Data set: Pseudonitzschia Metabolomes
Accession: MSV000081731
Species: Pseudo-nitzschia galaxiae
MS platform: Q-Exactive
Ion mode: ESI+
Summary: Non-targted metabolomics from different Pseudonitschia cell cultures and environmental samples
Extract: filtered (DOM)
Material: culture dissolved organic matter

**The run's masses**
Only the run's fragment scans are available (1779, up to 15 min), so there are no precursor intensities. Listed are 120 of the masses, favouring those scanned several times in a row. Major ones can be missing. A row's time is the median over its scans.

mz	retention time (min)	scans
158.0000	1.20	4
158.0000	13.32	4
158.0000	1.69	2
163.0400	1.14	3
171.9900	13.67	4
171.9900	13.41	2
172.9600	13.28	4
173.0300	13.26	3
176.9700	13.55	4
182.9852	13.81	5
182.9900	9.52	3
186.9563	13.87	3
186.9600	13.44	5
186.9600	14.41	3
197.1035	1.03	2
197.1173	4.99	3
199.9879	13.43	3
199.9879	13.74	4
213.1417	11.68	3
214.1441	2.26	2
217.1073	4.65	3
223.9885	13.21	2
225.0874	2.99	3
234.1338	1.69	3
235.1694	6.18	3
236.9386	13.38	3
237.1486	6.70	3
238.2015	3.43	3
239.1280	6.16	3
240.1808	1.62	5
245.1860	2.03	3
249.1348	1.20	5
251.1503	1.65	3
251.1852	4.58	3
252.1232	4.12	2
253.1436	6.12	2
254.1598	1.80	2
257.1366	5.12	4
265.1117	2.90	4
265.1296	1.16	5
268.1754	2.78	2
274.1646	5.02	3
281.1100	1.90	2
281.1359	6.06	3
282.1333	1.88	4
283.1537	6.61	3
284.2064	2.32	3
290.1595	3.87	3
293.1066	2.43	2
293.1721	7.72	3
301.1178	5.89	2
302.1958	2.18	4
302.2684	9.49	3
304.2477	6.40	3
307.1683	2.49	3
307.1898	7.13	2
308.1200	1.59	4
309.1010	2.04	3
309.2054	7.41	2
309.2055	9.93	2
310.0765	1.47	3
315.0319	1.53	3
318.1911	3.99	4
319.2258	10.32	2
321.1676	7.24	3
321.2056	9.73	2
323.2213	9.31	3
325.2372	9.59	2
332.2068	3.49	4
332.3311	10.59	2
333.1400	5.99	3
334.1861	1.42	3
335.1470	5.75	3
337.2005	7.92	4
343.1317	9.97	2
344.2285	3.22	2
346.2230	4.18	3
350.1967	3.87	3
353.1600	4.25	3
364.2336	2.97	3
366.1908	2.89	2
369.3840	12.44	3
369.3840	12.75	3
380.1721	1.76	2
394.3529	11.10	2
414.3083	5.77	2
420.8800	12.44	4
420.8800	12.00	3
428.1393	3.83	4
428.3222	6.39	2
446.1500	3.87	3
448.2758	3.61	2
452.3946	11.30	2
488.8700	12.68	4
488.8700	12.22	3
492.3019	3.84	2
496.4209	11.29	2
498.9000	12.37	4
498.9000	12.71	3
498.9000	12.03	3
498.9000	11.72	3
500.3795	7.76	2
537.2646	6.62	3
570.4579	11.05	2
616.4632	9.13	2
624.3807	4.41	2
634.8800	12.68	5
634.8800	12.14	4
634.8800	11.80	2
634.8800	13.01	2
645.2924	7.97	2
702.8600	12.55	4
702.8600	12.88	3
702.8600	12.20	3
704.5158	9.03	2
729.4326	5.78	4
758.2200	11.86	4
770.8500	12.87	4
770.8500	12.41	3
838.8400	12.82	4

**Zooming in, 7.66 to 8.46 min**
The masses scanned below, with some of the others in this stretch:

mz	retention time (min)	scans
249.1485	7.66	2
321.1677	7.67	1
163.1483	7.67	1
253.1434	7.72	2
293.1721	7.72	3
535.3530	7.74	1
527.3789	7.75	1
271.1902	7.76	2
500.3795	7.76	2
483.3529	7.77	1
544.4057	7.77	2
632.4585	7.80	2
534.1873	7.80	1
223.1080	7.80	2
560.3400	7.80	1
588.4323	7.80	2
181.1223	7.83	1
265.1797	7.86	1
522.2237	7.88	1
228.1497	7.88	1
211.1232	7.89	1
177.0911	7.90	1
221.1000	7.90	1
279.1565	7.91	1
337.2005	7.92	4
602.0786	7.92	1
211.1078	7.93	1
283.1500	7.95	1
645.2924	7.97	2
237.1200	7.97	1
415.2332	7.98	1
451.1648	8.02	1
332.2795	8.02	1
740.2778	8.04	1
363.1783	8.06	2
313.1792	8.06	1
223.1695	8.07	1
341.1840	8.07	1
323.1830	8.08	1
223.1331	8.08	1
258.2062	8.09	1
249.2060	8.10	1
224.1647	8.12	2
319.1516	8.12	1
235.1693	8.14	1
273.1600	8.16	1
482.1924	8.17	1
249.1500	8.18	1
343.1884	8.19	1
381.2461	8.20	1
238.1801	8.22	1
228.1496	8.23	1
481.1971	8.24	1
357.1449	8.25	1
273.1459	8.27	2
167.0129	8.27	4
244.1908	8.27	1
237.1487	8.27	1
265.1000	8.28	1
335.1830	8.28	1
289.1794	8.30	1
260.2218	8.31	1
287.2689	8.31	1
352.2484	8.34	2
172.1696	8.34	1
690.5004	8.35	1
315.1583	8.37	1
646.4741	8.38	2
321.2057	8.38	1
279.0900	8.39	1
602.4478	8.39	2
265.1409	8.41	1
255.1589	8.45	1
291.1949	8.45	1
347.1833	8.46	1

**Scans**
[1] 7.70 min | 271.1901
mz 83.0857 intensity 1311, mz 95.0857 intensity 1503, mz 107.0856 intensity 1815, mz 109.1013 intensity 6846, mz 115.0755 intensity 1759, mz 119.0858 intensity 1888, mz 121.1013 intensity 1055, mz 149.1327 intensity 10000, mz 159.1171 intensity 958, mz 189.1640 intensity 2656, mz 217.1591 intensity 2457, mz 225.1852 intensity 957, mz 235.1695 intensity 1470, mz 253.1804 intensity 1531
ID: Ion C15H27O4+, likely [M+H]+ of C15H26O4; structure open.
Annotated peaks: m/z 83.0857 C6H11+ | m/z 95.0857 C7H11+ | m/z 107.0856 C8H11+ | m/z 109.1013 C8H13+ | m/z 115.0755 C6H11O2+ | m/z 119.0858 C9H11+ | m/z 121.1013 C9H13+ | m/z 149.1327 C11H17+ | m/z 159.1171 C12H15+ | m/z 189.1640 C14H21+ | m/z 217.1591 C15H21O+ loss of 3 H2O | m/z 225.1852 C14H25O2+ loss of CH2O2 | m/z 235.1695 C15H23O2+ loss of 2 H2O | m/z 253.1804 C15H25O3+ loss of H2O

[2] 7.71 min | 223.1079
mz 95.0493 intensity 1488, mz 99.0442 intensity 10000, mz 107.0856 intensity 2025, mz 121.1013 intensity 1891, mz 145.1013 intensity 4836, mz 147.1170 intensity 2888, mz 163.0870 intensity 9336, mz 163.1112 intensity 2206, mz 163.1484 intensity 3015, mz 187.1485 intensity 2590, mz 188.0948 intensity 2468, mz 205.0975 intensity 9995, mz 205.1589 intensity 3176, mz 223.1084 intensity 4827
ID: Ion C11H15N2O3+, likely [M+H]+ of C11H14N2O3; structure open. A better scan would help confirm this.
Annotated peaks: m/z 95.0493 C6H7O+ | m/z 99.0442 C5H7O2+ | m/z 107.0856 C8H11+ | m/z 121.1013 C9H13+ | m/z 163.0870 C9H11N2O+ loss of C2H4O2 | m/z 188.0948 C11H12N2O+• | m/z 205.0975 C11H13N2O2+ loss of H2O | m/z 223.1084 precursor

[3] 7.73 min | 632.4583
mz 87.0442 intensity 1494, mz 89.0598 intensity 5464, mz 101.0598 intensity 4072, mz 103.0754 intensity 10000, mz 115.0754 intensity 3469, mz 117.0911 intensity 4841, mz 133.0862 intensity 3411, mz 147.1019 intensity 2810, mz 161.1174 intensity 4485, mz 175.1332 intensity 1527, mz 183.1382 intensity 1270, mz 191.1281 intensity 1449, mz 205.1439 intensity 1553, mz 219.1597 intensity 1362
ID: Ion C30H66NO12+, likely [M+NH4]+ of C30H62O12; structure open. Class: Organooxygen compounds.
Annotated peaks: m/z 87.0442 C4H7O2+ | m/z 89.0598 C4H9O2+ | m/z 101.0598 C5H9O2+ | m/z 103.0754 C5H11O2+ | m/z 115.0754 C6H11O2+ | m/z 117.0911 C6H13O2+ | m/z 133.0862 C6H13O3+ | m/z 147.1019 C7H15O3+ | m/z 161.1174 C8H17O3+ | m/z 175.1332 C9H19O3+ | m/z 183.1382 C11H19O2+ | m/z 191.1281 C9H19O4+ | m/z 205.1439 C10H21O4+ | m/z 219.1597 C11H23O4+

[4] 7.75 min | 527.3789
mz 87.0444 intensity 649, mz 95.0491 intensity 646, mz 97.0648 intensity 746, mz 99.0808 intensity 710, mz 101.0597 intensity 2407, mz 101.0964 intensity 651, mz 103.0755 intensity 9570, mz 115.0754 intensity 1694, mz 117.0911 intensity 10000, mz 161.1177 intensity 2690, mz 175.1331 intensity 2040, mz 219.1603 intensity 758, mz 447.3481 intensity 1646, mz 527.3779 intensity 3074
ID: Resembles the [M+H]+ spectrum of PPG (8) (CC(O)COC(C)COC(C)COC(C)COC(C)COC(C)COC(C)COC(C)CO, m/z 483.3528); the precursor differs by +C2H4O. Formula C26H54O10, [M+H]+. Treat the relationship as a lead only.
Annotated peaks: m/z 99.0808 C6H11O+ | m/z 101.0597 C5H9O2+ | m/z 101.0964 C6H13O+ | m/z 103.0755 C5H11O2+ | m/z 115.0754 C6H11O2+ | m/z 117.0911 C6H13O2+ | m/z 161.1177 C8H17O3+ | m/z 175.1331 C9H19O3+ | m/z 219.1603 C11H23O4+ | m/z 527.3779 precursor

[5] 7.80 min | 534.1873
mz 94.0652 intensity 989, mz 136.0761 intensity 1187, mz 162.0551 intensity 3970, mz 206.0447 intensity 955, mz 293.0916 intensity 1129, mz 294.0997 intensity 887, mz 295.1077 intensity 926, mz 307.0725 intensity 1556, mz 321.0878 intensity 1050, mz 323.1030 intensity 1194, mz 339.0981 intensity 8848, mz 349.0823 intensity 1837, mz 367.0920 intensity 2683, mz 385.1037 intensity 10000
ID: Ion C28H28N3O8+, likely [M+H]+ of C28H27N3O8; structure open.
Annotated peaks: m/z 94.0652 C6H8N+ | m/z 136.0761 C8H10NO+ | m/z 162.0551 C9H8NO2+ | m/z 206.0447 C10H8NO4+ | m/z 293.0916 C17H13N2O3+ | m/z 295.1077 C17H15N2O3+ | m/z 307.0725 C17H11N2O4+ | m/z 321.0878 C18H13N2O4+ | m/z 323.1030 C18H15N2O4+ | m/z 339.0981 C18H15N2O5+ | m/z 349.0823 C19H13N2O5+ | m/z 367.0920 C19H15N2O6+ | m/z 385.1037 C19H17N2O7+

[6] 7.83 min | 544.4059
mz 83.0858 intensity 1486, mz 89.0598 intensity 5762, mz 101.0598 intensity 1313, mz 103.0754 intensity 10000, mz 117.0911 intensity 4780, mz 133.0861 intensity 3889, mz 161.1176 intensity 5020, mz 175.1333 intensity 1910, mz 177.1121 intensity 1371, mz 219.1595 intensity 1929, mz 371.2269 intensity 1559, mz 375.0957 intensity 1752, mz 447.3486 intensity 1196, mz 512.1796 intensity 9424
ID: Elutes with scan 4, and the two masses fit one molecule, C26H54O10, as [M+H]+ there and [M+NH4]+ here. That would make the ion C26H58NO10+.
Annotated peaks: m/z 83.0858 C6H11+ | m/z 89.0598 C4H9O2+ | m/z 101.0598 C5H9O2+ | m/z 103.0754 C5H11O2+ | m/z 117.0911 C6H13O2+ | m/z 133.0861 C6H13O3+ | m/z 161.1176 C8H17O3+ | m/z 175.1333 C9H19O3+ | m/z 177.1121 C8H17O4+ | m/z 219.1595 C11H23O4+ | m/z 371.2269 C16H35O9+
Candidates for C26H54O10 [M+NH4]+, with the chance of each: OCCCCCCCCCCOCCOCCOCCOCCOCCOCCOCCOCCO (in silico) (0.10) | CCCCCCCCC(O)COCCOCCOCCOCCOCCOCCOCCOCCO (0.04) | not listed (0.86)

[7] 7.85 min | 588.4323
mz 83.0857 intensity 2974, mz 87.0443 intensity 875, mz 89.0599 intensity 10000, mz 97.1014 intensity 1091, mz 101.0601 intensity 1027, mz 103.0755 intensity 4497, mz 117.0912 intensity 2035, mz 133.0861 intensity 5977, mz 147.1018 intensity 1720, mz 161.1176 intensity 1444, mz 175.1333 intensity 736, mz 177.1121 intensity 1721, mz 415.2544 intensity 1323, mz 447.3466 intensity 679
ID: Ion C28H62NO11+, likely [M+NH4]+ of C28H58O11; structure open.
Annotated peaks: m/z 83.0857 C6H11+ | m/z 87.0443 C4H7O2+ | m/z 89.0599 C4H9O2+ | m/z 97.1014 C7H13+ | m/z 101.0601 C5H9O2+ | m/z 103.0755 C5H11O2+ | m/z 117.0912 C6H13O2+ | m/z 133.0861 C6H13O3+ | m/z 147.1018 C7H15O3+ | m/z 161.1176 C8H17O3+ | m/z 175.1333 C9H19O3+ | m/z 177.1121 C8H17O4+ | m/z 415.2544 C18H39O10+
Candidates for C28H58O11 [M+NH4]+, with the chance of each: OCCCCCCCCCCOCCOCCOCCOCCOCCOCCOCCOCCOCCO (in silico) (0.09) | CCCCCCCCOCCOCCOCCOCCOCCOCCOCCOCCOCCOCCO (0.07) | CCCCCCCOCCOCCOCCOCCOCCOCCOCCOCCOCCOCCOC (0.04) | not listed (0.80)

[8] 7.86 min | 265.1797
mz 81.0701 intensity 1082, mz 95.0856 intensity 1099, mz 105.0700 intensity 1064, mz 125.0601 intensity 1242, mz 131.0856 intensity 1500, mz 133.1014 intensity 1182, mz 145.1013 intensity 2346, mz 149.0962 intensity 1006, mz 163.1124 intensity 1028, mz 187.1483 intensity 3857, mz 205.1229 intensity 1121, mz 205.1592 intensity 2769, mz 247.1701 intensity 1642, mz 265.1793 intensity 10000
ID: Ion formula C16H25O3+; adduct and structure open.
Annotated peaks: m/z 81.0701 C6H9+ | m/z 95.0856 C7H11+ | m/z 105.0700 C8H9+ | m/z 125.0601 C7H9O2+ | m/z 131.0856 C10H11+ | m/z 133.1014 C10H13+ | m/z 145.1013 C11H13+ | m/z 149.0962 C10H13O+ | m/z 163.1124 C11H15O+ | m/z 187.1483 C14H19+ loss of C2H6O3 | m/z 205.1229 C13H17O2+ loss of C3H8O | m/z 205.1592 C14H21O+ loss of C2H4O2 | m/z 247.1701 C16H23O2+ loss of H2O | m/z 265.1793 precursor

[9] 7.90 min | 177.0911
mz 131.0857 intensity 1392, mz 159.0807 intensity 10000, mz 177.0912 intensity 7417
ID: Ion formula C11H13O2+; adduct and structure open.
Annotated peaks: m/z 131.0857 C10H11+ loss of CH2O2 | m/z 159.0807 C11H11O+ loss of H2O | m/z 177.0912 precursor

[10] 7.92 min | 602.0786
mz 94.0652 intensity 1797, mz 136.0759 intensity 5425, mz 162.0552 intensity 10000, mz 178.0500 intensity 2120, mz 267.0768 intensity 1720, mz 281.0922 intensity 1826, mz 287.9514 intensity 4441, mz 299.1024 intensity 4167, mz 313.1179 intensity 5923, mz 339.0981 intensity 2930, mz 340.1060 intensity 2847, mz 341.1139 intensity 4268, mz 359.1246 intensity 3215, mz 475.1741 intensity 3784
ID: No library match. No formula scored well. Small ions: 136.0759 C8H10NO+, 94.0652 C6H8N+. Commonly read as 136.0759 (tyrosine immonium), though other structures fit.

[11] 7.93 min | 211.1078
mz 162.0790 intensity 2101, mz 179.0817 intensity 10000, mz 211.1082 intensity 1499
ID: Ion C10H15N2O3+, likely [M+H]+ of C10H14N2O3; structure open.
Annotated peaks: m/z 162.0790 C9H10N2O+• | m/z 179.0817 C9H11N2O2+ loss of CH4O | m/z 211.1082 precursor

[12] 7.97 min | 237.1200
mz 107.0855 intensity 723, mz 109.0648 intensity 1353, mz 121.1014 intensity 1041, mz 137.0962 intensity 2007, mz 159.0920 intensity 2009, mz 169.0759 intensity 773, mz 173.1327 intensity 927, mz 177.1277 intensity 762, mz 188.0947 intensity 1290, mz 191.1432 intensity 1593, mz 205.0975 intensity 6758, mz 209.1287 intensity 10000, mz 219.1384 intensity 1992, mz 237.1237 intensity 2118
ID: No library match. No formula scored well. Small ions: 173.1327 C13H17+, 137.0962 C9H13O+, 107.0855 C8H11+.

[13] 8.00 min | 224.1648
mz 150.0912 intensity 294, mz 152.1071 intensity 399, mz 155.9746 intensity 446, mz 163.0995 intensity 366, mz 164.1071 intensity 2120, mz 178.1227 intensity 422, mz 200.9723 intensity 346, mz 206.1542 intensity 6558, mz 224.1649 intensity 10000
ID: Ion C13H22NO2+, likely [M+H]+ of C13H21NO2; structure open.
Annotated peaks: m/z 150.0912 C9H12NO+ loss of C4H10O | m/z 152.1071 C9H14NO+ loss of C4H8O | m/z 164.1071 C10H14NO+ loss of C3H8O | m/z 178.1227 C11H16NO+ loss of C2H6O | m/z 206.1542 C13H20NO+ loss of H2O | m/z 224.1649 precursor

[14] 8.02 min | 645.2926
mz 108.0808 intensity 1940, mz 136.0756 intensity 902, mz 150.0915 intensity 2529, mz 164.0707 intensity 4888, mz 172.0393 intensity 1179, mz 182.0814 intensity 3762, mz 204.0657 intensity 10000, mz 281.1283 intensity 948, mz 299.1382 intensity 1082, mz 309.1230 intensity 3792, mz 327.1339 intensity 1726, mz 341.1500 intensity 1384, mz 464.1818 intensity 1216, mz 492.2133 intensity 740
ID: Ion C35H41N4O8+, likely [M+H]+ of C35H40N4O8; structure open. Class: Tetrapyrroles and derivatives.
Annotated peaks: m/z 108.0808 C7H10N+ | m/z 136.0756 C8H10NO+ | m/z 150.0915 C9H12NO+ | m/z 164.0707 C9H10NO2+ | m/z 172.0393 C10H6NO2+ | m/z 182.0814 C9H12NO3+ | m/z 204.0657 C11H10NO3+ | m/z 281.1283 C17H17N2O2+ | m/z 299.1382 C17H19N2O3+ | m/z 309.1230 C18H17N2O3+ | m/z 327.1339 C18H19N2O4+ | m/z 341.1500 C19H21N2O4+ | m/z 464.1818 C25H26N3O6+ | m/z 492.2133 C27H30N3O6+
Candidates for C35H40N4O8 [M+H]+, with the chance of each: CCc1c(Cc2[nH]c3c(c2C)C(=O)C(C(=O)OC)C3c2[nH]c(CC3NC(=O)C(C4CO4)=C3C)c(C)c2CCC(=O)O)[nH]c(C=O)c1C (in silico) (0.13) | C=CC1=C(C)C(Cc2[nH]c(C3c4[nH]c(Cc5[nH]c(C=O)c(C)c5CCO)c(C)c4C(=O)C3C(=O)OC)c(CCC(=O)O)c2C)NC1=O (0.09) | not listed (0.78)

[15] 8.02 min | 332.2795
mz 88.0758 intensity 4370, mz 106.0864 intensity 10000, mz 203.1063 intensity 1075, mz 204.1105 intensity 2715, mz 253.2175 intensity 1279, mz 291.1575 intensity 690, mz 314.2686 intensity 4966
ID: Ion C18H38NO4+, likely [M+H]+ of C18H37NO4; structure open.
Annotated peaks: m/z 88.0758 C4H10NO+ | m/z 106.0864 C4H12NO2+ | m/z 253.2175 C16H29O2+ | m/z 314.2686 C18H36NO3+ loss of H2O

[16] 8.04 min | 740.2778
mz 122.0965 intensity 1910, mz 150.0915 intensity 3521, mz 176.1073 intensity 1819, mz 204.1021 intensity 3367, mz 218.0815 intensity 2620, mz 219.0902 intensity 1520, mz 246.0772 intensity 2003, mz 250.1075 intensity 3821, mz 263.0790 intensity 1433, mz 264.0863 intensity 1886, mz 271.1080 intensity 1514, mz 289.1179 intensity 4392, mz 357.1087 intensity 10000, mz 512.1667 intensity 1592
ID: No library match. No formula scored well. Small ions: 150.0915 C9H12NO+, 122.0965 C8H12N+.

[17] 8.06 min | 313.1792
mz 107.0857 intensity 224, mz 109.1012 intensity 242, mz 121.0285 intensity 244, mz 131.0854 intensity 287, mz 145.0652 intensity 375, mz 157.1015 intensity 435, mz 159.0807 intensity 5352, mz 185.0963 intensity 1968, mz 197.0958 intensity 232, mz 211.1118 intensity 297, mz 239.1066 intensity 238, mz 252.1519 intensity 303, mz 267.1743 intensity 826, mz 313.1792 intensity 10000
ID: Ion formula C20H25O3+; adduct and structure open. Class: Prenol lipids.
Annotated peaks: m/z 107.0857 C8H11+ | m/z 109.1012 C8H13+ | m/z 121.0285 C7H5O2+ | m/z 131.0854 C10H11+ | m/z 145.0652 C10H9O+ | m/z 157.1015 C12H13+ | m/z 159.0807 C11H11O+ | m/z 185.0963 C13H13O+ | m/z 197.0958 C14H13O+ | m/z 211.1118 C15H15O+ | m/z 239.1066 C16H15O2+ loss of C4H10O | m/z 267.1743 C19H23O+ loss of CH2O2 | m/z 313.1792 precursor

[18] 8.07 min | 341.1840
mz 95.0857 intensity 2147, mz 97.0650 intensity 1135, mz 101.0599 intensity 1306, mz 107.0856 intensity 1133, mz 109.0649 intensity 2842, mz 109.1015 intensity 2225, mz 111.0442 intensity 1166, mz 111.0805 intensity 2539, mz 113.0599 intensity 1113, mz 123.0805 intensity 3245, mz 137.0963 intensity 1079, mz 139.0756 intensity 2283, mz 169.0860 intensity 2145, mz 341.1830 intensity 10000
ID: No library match. No formula scored well. Small ions: 137.0963 C9H13O+, 113.0599 C6H9O2+, 111.0442 C6H7O2+, 109.1015 C8H13+, 109.0649 C7H9O+, 107.0856 C8H11+, 101.0599 C5H9O2+, 97.0650 C6H9O+, 95.0857 C7H11+.

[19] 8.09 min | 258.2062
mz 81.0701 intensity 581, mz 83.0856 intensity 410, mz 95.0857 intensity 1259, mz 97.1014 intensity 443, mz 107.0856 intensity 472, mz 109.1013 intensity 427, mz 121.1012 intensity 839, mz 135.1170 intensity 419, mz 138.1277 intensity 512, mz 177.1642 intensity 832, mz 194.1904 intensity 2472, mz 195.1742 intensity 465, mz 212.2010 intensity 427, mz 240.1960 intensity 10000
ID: Ion C14H28NO3+, likely [M+H]+ of C14H27NO3; structure open. Class: Fatty Acyls.
Annotated peaks: m/z 81.0701 C6H9+ | m/z 83.0856 C6H11+ | m/z 95.0857 C7H11+ | m/z 97.1014 C7H13+ | m/z 107.0856 C8H11+ | m/z 109.1013 C8H13+ | m/z 121.1012 C9H13+ | m/z 135.1170 C10H15+ | m/z 138.1277 C9H16N+ | m/z 177.1642 C13H21+ | m/z 194.1904 C13H24N+ loss of CH2O2 + H2O | m/z 195.1742 C13H23O+ loss of CH5NO2 | m/z 212.2010 C13H26NO+ loss of CH2O2 | m/z 240.1960 C14H26NO2+ loss of H2O
Candidates for C14H27NO3 [M+H]+, with the chance of each: 14-amino-14-oxotetradecanoic acid, NC(=O)CCCCCCCCCCCCC(=O)O (in silico) (0.12) | 14-amino-7-oxotetradecanoic acid, NCCCCCCCC(=O)CCCCCC(=O)O (0.06) | not listed (0.82)

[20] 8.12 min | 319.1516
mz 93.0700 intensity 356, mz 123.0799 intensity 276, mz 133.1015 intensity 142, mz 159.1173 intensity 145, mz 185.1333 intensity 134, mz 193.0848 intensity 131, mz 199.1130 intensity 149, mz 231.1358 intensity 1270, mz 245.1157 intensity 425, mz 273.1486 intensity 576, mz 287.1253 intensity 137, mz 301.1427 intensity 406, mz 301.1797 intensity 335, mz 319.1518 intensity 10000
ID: Ion formula C16H24NaO5+; adduct and structure open.
Annotated peaks: m/z 93.0700 C7H9+ | m/z 123.0799 C8H11O+ | m/z 133.1015 C10H13+ | m/z 159.1173 C12H15+ | m/z 185.1333 C14H17+ | m/z 199.1130 C14H15O+ | m/z 231.1358 C13H20NaO2+ loss of C3H4O3 | m/z 245.1157 C13H18NaO3+ loss of C3H6O2 | m/z 287.1253 C15H20NaO4+ loss of CH4O | m/z 301.1427 C16H22NaO4+ loss of H2O | m/z 319.1518 precursor

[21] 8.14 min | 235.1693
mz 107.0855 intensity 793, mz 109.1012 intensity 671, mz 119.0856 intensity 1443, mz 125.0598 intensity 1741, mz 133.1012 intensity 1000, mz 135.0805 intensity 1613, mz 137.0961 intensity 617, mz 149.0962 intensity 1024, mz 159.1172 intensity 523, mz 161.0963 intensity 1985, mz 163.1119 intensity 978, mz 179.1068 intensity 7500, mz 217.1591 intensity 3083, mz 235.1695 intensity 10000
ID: Ion C15H23O2+, likely [M+H]+ of C15H22O2; structure open.
Annotated peaks: m/z 107.0855 C8H11+ | m/z 109.1012 C8H13+ | m/z 119.0856 C9H11+ | m/z 125.0598 C7H9O2+ | m/z 133.1012 C10H13+ | m/z 135.0805 C9H11O+ | m/z 137.0961 C9H13O+ loss of C6H10O | m/z 149.0962 C10H13O+ loss of C5H10O | m/z 159.1172 C12H15+ loss of C3H8O2 | m/z 161.0963 C11H13O+ loss of C4H10O | m/z 163.1119 C11H15O+ loss of C4H8O | m/z 179.1068 C11H15O2+ loss of C4H8 | m/z 217.1591 C15H21O+ loss of H2O | m/z 235.1695 precursor

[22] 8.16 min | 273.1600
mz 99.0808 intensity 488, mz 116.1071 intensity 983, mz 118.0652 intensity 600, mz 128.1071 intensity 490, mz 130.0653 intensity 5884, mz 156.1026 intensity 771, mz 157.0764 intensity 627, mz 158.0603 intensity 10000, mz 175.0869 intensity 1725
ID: Ion C16H21N2O2+, likely [M+H]+ of C16H20N2O2; structure open. Class: Indoles and derivatives.
Annotated peaks: m/z 99.0808 C6H11O+ | m/z 116.1071 C6H14NO+ | m/z 118.0652 C8H8N+ | m/z 128.1071 C7H14NO+ | m/z 130.0653 C9H8N+ | m/z 156.1026 C8H14NO2+ | m/z 157.0764 C10H9N2+ | m/z 158.0603 C10H8NO+ | m/z 175.0869 C10H11N2O+ loss of C6H10O
Candidates for C16H20N2O2 [M+H]+, with the chance of each: N-[2-(1H-indol-3-yl)-2-oxoethyl]hexanamide, CCCCCC(=O)NCC(=O)c1c[nH]c2ccccc12 (0.31) | not listed (0.69)

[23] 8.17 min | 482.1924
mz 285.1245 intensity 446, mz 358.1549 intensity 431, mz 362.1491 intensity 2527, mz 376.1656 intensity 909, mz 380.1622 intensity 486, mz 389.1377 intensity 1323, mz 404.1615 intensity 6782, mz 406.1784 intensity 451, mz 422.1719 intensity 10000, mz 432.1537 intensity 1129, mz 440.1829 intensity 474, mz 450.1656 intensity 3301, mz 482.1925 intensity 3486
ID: Ion C25H28N3O7+, likely [M+H]+ of C25H27N3O7; structure open. Class: Tetrapyrroles and derivatives.
Annotated peaks: m/z 285.1245 C16H17N2O3+ | m/z 358.1549 C22H20N3O2+ | m/z 362.1491 C21H20N3O3+ | m/z 376.1656 C22H22N3O3+ | m/z 389.1377 C24H21O5+ loss of CH7N3O2 | m/z 404.1615 C23H22N3O4+ loss of C2H6O3 | m/z 422.1719 C23H24N3O5+ loss of C2H4O2 | m/z 432.1537 C24H22N3O5+ | m/z 440.1829 C23H26N3O6+ loss of C2H2O | m/z 450.1656 C24H24N3O6+ loss of CH4O | m/z 482.1925 precursor

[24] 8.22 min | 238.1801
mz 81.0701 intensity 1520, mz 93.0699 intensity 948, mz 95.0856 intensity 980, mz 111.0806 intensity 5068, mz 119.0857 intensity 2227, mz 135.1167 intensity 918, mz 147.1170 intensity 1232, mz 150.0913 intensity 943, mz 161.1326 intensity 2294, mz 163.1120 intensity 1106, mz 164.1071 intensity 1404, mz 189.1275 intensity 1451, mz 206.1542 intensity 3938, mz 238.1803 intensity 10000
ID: Ion formula C14H24NO2+; adduct and structure open.
Annotated peaks: m/z 81.0701 C6H9+ | m/z 93.0699 C7H9+ | m/z 95.0856 C7H11+ | m/z 111.0806 C7H11O+ | m/z 119.0857 C9H11+ | m/z 135.1167 C10H15+ | m/z 147.1170 C11H15+ loss of C3H9NO2 | m/z 150.0913 C9H12NO+ loss of C5H12O | m/z 161.1326 C12H17+ loss of C2H7NO2 | m/z 163.1120 C11H15O+ loss of C3H9NO | m/z 164.1071 C10H14NO+ loss of C4H10O | m/z 189.1275 C13H17O+ | m/z 206.1542 C13H20NO+ loss of CH4O | m/z 238.1803 precursor

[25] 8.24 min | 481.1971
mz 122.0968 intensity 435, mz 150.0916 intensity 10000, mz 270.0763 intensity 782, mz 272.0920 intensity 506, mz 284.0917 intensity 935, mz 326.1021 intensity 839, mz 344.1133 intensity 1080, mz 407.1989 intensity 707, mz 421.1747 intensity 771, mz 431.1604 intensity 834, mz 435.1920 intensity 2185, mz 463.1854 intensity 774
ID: Ion C26H29N2O7+, likely [M+H]+ of C26H28N2O7; structure open.
Annotated peaks: m/z 122.0968 C8H12N+ | m/z 150.0916 C9H12NO+ | m/z 270.0763 C15H12NO4+ | m/z 272.0920 C15H14NO4+ | m/z 284.0917 C16H14NO4+ | m/z 326.1021 C18H16NO5+ | m/z 344.1133 C18H18NO6+ | m/z 407.1989 C24H27N2O4+ loss of C2H2O3 | m/z 421.1747 C24H25N2O5+ loss of C2H4O2 | m/z 431.1604 C25H23N2O5+ | m/z 435.1920 C25H27N2O5+ loss of CH2O2 | m/z 463.1854 C26H27N2O6+ loss of H2O

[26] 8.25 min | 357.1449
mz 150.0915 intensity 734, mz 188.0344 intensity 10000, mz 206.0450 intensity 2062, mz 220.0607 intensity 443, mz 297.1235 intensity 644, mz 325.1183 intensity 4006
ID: Tentative composition C19H21N2O5+.
Annotated peaks: m/z 150.0915 C9H12NO+ | m/z 188.0344 C10H6NO3+ | m/z 206.0450 C10H8NO4+ | m/z 220.0607 C11H10NO4+ | m/z 297.1235 C17H17N2O3+ loss of C2H4O2 | m/z 325.1183 C18H17N2O4+ loss of CH4O

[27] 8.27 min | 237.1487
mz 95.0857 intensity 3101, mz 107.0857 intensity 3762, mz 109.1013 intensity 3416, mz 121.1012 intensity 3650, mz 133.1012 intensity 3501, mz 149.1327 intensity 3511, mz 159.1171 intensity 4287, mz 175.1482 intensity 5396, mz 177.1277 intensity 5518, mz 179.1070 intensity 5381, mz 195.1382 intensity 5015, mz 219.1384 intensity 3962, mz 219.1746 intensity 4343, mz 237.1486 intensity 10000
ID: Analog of Eremofortin B (C=C(C)C1CC2(C)C(=CC1=O)C1OC1C(O)C2C); mass difference -12.0000, -C. That gives C14H20O3 ([M+H]+). The link is tentative.
Annotated peaks: m/z 95.0857 C7H11+ | m/z 107.0857 C8H11+ | m/z 109.1013 C8H13+ | m/z 121.1012 C9H13+ | m/z 133.1012 C10H13+ | m/z 149.1327 C11H17+ loss of C3H4O3 | m/z 159.1171 C12H15+ loss of C2H6O3 | m/z 175.1482 C13H19+ loss of CH2O3 | m/z 177.1277 C12H17O+ loss of C2H4O2 | m/z 179.1070 C11H15O2+ loss of C3H6O | m/z 219.1384 C14H19O2+ loss of H2O | m/z 237.1486 precursor

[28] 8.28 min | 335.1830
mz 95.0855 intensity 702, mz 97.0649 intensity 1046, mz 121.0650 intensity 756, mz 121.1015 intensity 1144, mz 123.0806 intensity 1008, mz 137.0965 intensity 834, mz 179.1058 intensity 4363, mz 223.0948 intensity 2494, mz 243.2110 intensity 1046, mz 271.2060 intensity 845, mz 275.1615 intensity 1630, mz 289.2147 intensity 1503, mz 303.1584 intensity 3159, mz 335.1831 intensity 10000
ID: Ion C17H28NaO5+, likely [M+Na]+ of C17H28O5; structure open.
Annotated peaks: m/z 95.0855 C7H11+ | m/z 97.0649 C6H9O+ | m/z 121.0650 C8H9O+ | m/z 121.1015 C9H13+ | m/z 123.0806 C8H11O+ | m/z 137.0965 C9H13O+ | m/z 223.0948 C10H16NaO4+ | m/z 275.1615 C15H24NaO3+ loss of C2H4O2 | m/z 303.1584 C16H24NaO4+ loss of CH4O | m/z 335.1831 precursor

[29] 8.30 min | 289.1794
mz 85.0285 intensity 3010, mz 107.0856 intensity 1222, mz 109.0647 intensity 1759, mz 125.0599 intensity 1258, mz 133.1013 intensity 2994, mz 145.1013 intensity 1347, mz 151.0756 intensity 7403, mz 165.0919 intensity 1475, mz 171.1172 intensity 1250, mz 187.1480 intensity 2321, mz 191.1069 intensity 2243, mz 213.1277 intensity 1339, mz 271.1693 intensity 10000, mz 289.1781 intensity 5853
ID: Ion formula C18H25O3+; adduct and structure open.
Annotated peaks: m/z 85.0285 C4H5O2+ | m/z 107.0856 C8H11+ | m/z 109.0647 C7H9O+ | m/z 125.0599 C7H9O2+ | m/z 133.1013 C10H13+ | m/z 145.1013 C11H13+ | m/z 151.0756 C9H11O2+ | m/z 165.0919 C10H13O2+ | m/z 171.1172 C13H15+ | m/z 187.1480 C14H19+ | m/z 191.1069 C12H15O2+ loss of C6H10O | m/z 213.1277 C15H17O+ loss of C3H8O2 | m/z 271.1693 C18H23O2+ loss of H2O | m/z 289.1781 precursor

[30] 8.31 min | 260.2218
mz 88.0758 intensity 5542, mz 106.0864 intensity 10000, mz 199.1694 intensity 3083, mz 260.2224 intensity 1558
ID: Likely N,N-bis(2-hydroxyethyl)decanamide, CCCCCCCCCC(=O)N(CCO)CCO (C14H29NO3, [M+H]+).
Annotated peaks: m/z 88.0758 C4H10NO+ | m/z 106.0864 C4H12NO2+ | m/z 199.1694 C12H23O2+ loss of C2H7NO | m/z 260.2224 precursor
Candidates for C14H29NO3 [M+H]+, with the chance of each: N,N-bis(2-hydroxyethyl)decanamide, CCCCCCCCCC(=O)N(CCO)CCO (0.77) | not listed (0.23)

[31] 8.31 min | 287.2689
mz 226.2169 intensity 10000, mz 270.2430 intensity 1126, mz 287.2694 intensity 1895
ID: Ion C16H35N2O2+, likely [M+H]+ of C16H34N2O2; structure open.
Annotated peaks: m/z 226.2169 C14H28NO+ loss of C2H7NO | m/z 270.2430 C16H32NO2+ loss of NH3 | m/z 287.2694 precursor
Candidates for C16H34N2O2 [M+H]+, with the chance of each: N-[2-(2-hydroxyethylamino)ethyl]dodecanamide, CCCCCCCCCCCC(=O)NCCNCCO (0.46) | not listed (0.54)

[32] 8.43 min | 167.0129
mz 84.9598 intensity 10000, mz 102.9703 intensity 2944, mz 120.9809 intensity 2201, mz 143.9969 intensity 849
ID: Likely inorganic or metal-containing ion.

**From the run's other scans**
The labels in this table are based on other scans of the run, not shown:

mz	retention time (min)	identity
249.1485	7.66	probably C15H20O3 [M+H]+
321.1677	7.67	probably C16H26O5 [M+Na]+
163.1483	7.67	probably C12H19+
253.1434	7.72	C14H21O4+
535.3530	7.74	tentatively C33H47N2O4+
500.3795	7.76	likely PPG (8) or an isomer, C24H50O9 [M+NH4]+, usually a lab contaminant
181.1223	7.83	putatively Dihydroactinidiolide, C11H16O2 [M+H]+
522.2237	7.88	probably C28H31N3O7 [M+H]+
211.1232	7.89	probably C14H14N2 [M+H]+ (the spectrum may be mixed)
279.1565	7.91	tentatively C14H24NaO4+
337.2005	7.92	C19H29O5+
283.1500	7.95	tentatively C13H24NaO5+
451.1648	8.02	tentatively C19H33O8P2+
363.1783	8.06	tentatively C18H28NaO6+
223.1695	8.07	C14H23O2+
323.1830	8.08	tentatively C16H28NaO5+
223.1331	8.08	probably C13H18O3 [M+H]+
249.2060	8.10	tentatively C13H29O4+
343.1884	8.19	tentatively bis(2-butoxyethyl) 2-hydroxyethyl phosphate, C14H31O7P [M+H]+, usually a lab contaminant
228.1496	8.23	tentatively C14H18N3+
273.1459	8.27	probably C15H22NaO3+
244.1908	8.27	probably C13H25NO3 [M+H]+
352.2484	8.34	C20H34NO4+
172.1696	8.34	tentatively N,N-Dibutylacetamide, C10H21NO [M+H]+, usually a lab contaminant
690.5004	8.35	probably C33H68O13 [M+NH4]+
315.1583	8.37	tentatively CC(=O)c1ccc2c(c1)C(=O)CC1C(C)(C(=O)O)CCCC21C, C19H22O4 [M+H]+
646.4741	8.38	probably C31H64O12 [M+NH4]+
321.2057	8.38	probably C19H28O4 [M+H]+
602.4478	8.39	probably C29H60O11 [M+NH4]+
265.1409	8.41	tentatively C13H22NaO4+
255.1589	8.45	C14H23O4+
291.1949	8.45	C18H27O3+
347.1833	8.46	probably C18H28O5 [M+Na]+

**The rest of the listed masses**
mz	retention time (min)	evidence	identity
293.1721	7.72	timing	probably [M+Na]+ of the molecule that gives 271.1902 (C15H26O4)
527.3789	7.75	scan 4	probably C26H54O10 [M+H]+
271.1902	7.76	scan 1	probably C15H26O4 [M+H]+
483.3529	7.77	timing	probably [M+H]+ of the molecule that gives 500.3795 (likely PPG (8) or an isomer), usually a lab contaminant
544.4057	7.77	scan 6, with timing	probably [M+NH4]+ of the molecule that gives 527.3789 (C26H54O10)
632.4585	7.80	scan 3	probably C30H62O12 [M+NH4]+
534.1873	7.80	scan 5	probably C28H27N3O8 [M+H]+
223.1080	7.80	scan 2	probably C11H14N2O3 [M+H]+
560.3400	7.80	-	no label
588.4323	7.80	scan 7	probably C28H58O11 [M+NH4]+
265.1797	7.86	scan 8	C16H25O3+
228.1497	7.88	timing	probably [M+NH4]+ of the molecule that gives 211.1232 (C14H14N2)
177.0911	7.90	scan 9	C11H13O2+
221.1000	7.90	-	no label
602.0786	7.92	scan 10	no label
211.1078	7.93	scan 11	probably C10H14N2O3 [M+H]+
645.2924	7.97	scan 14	probably C35H40N4O8 [M+H]+
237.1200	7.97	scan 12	no label
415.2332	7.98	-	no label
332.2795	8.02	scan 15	probably C18H37NO4 [M+H]+
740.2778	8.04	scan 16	no label
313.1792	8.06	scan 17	C20H25O3+
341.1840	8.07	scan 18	no label
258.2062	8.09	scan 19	probably C14H27NO3 [M+H]+
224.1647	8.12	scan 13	probably C13H21NO2 [M+H]+
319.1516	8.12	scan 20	C16H24NaO5+
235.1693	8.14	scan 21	probably C15H22O2 [M+H]+
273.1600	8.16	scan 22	probably C16H20N2O2 [M+H]+
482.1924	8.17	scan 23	probably C25H27N3O7 [M+H]+
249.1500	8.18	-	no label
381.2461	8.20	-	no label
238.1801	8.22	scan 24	C14H24NO2+
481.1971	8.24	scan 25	probably C26H28N2O7 [M+H]+
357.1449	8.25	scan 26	tentatively C19H21N2O5+
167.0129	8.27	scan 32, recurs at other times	probably an inorganic or metal-containing ion (perhaps background, or a peak's tail)
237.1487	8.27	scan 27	probably C14H20O3 [M+H]+
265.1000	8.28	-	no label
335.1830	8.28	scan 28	probably C17H28O5 [M+Na]+
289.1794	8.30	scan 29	C18H25O3+
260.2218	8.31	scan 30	likely N,N-bis(2-hydroxyethyl)decanamide, C14H29NO3 [M+H]+, usually a lab contaminant
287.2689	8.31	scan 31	probably C16H34N2O2 [M+H]+
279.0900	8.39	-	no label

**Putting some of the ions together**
- At 7.75 min, 2 masses probably come from one molecule, C26H54O10: 527.3789 [M+H]+ and 544.4057 [M+NH4]+.
- At 7.76 min, 2 masses probably come from one molecule, C15H26O4: 271.1902 [M+H]+ and 293.1721 [M+Na]+.
- At 7.76 min, 2 masses probably come from one molecule, likely PPG (8) or an isomer (C24H50O9), usually a lab contaminant: 500.3795 [M+NH4]+ and 483.3529 [M+H]+.
- At 7.89 min, 2 masses probably come from one molecule, C14H14N2: 211.1232 [M+H]+ and 228.1497 [M+NH4]+.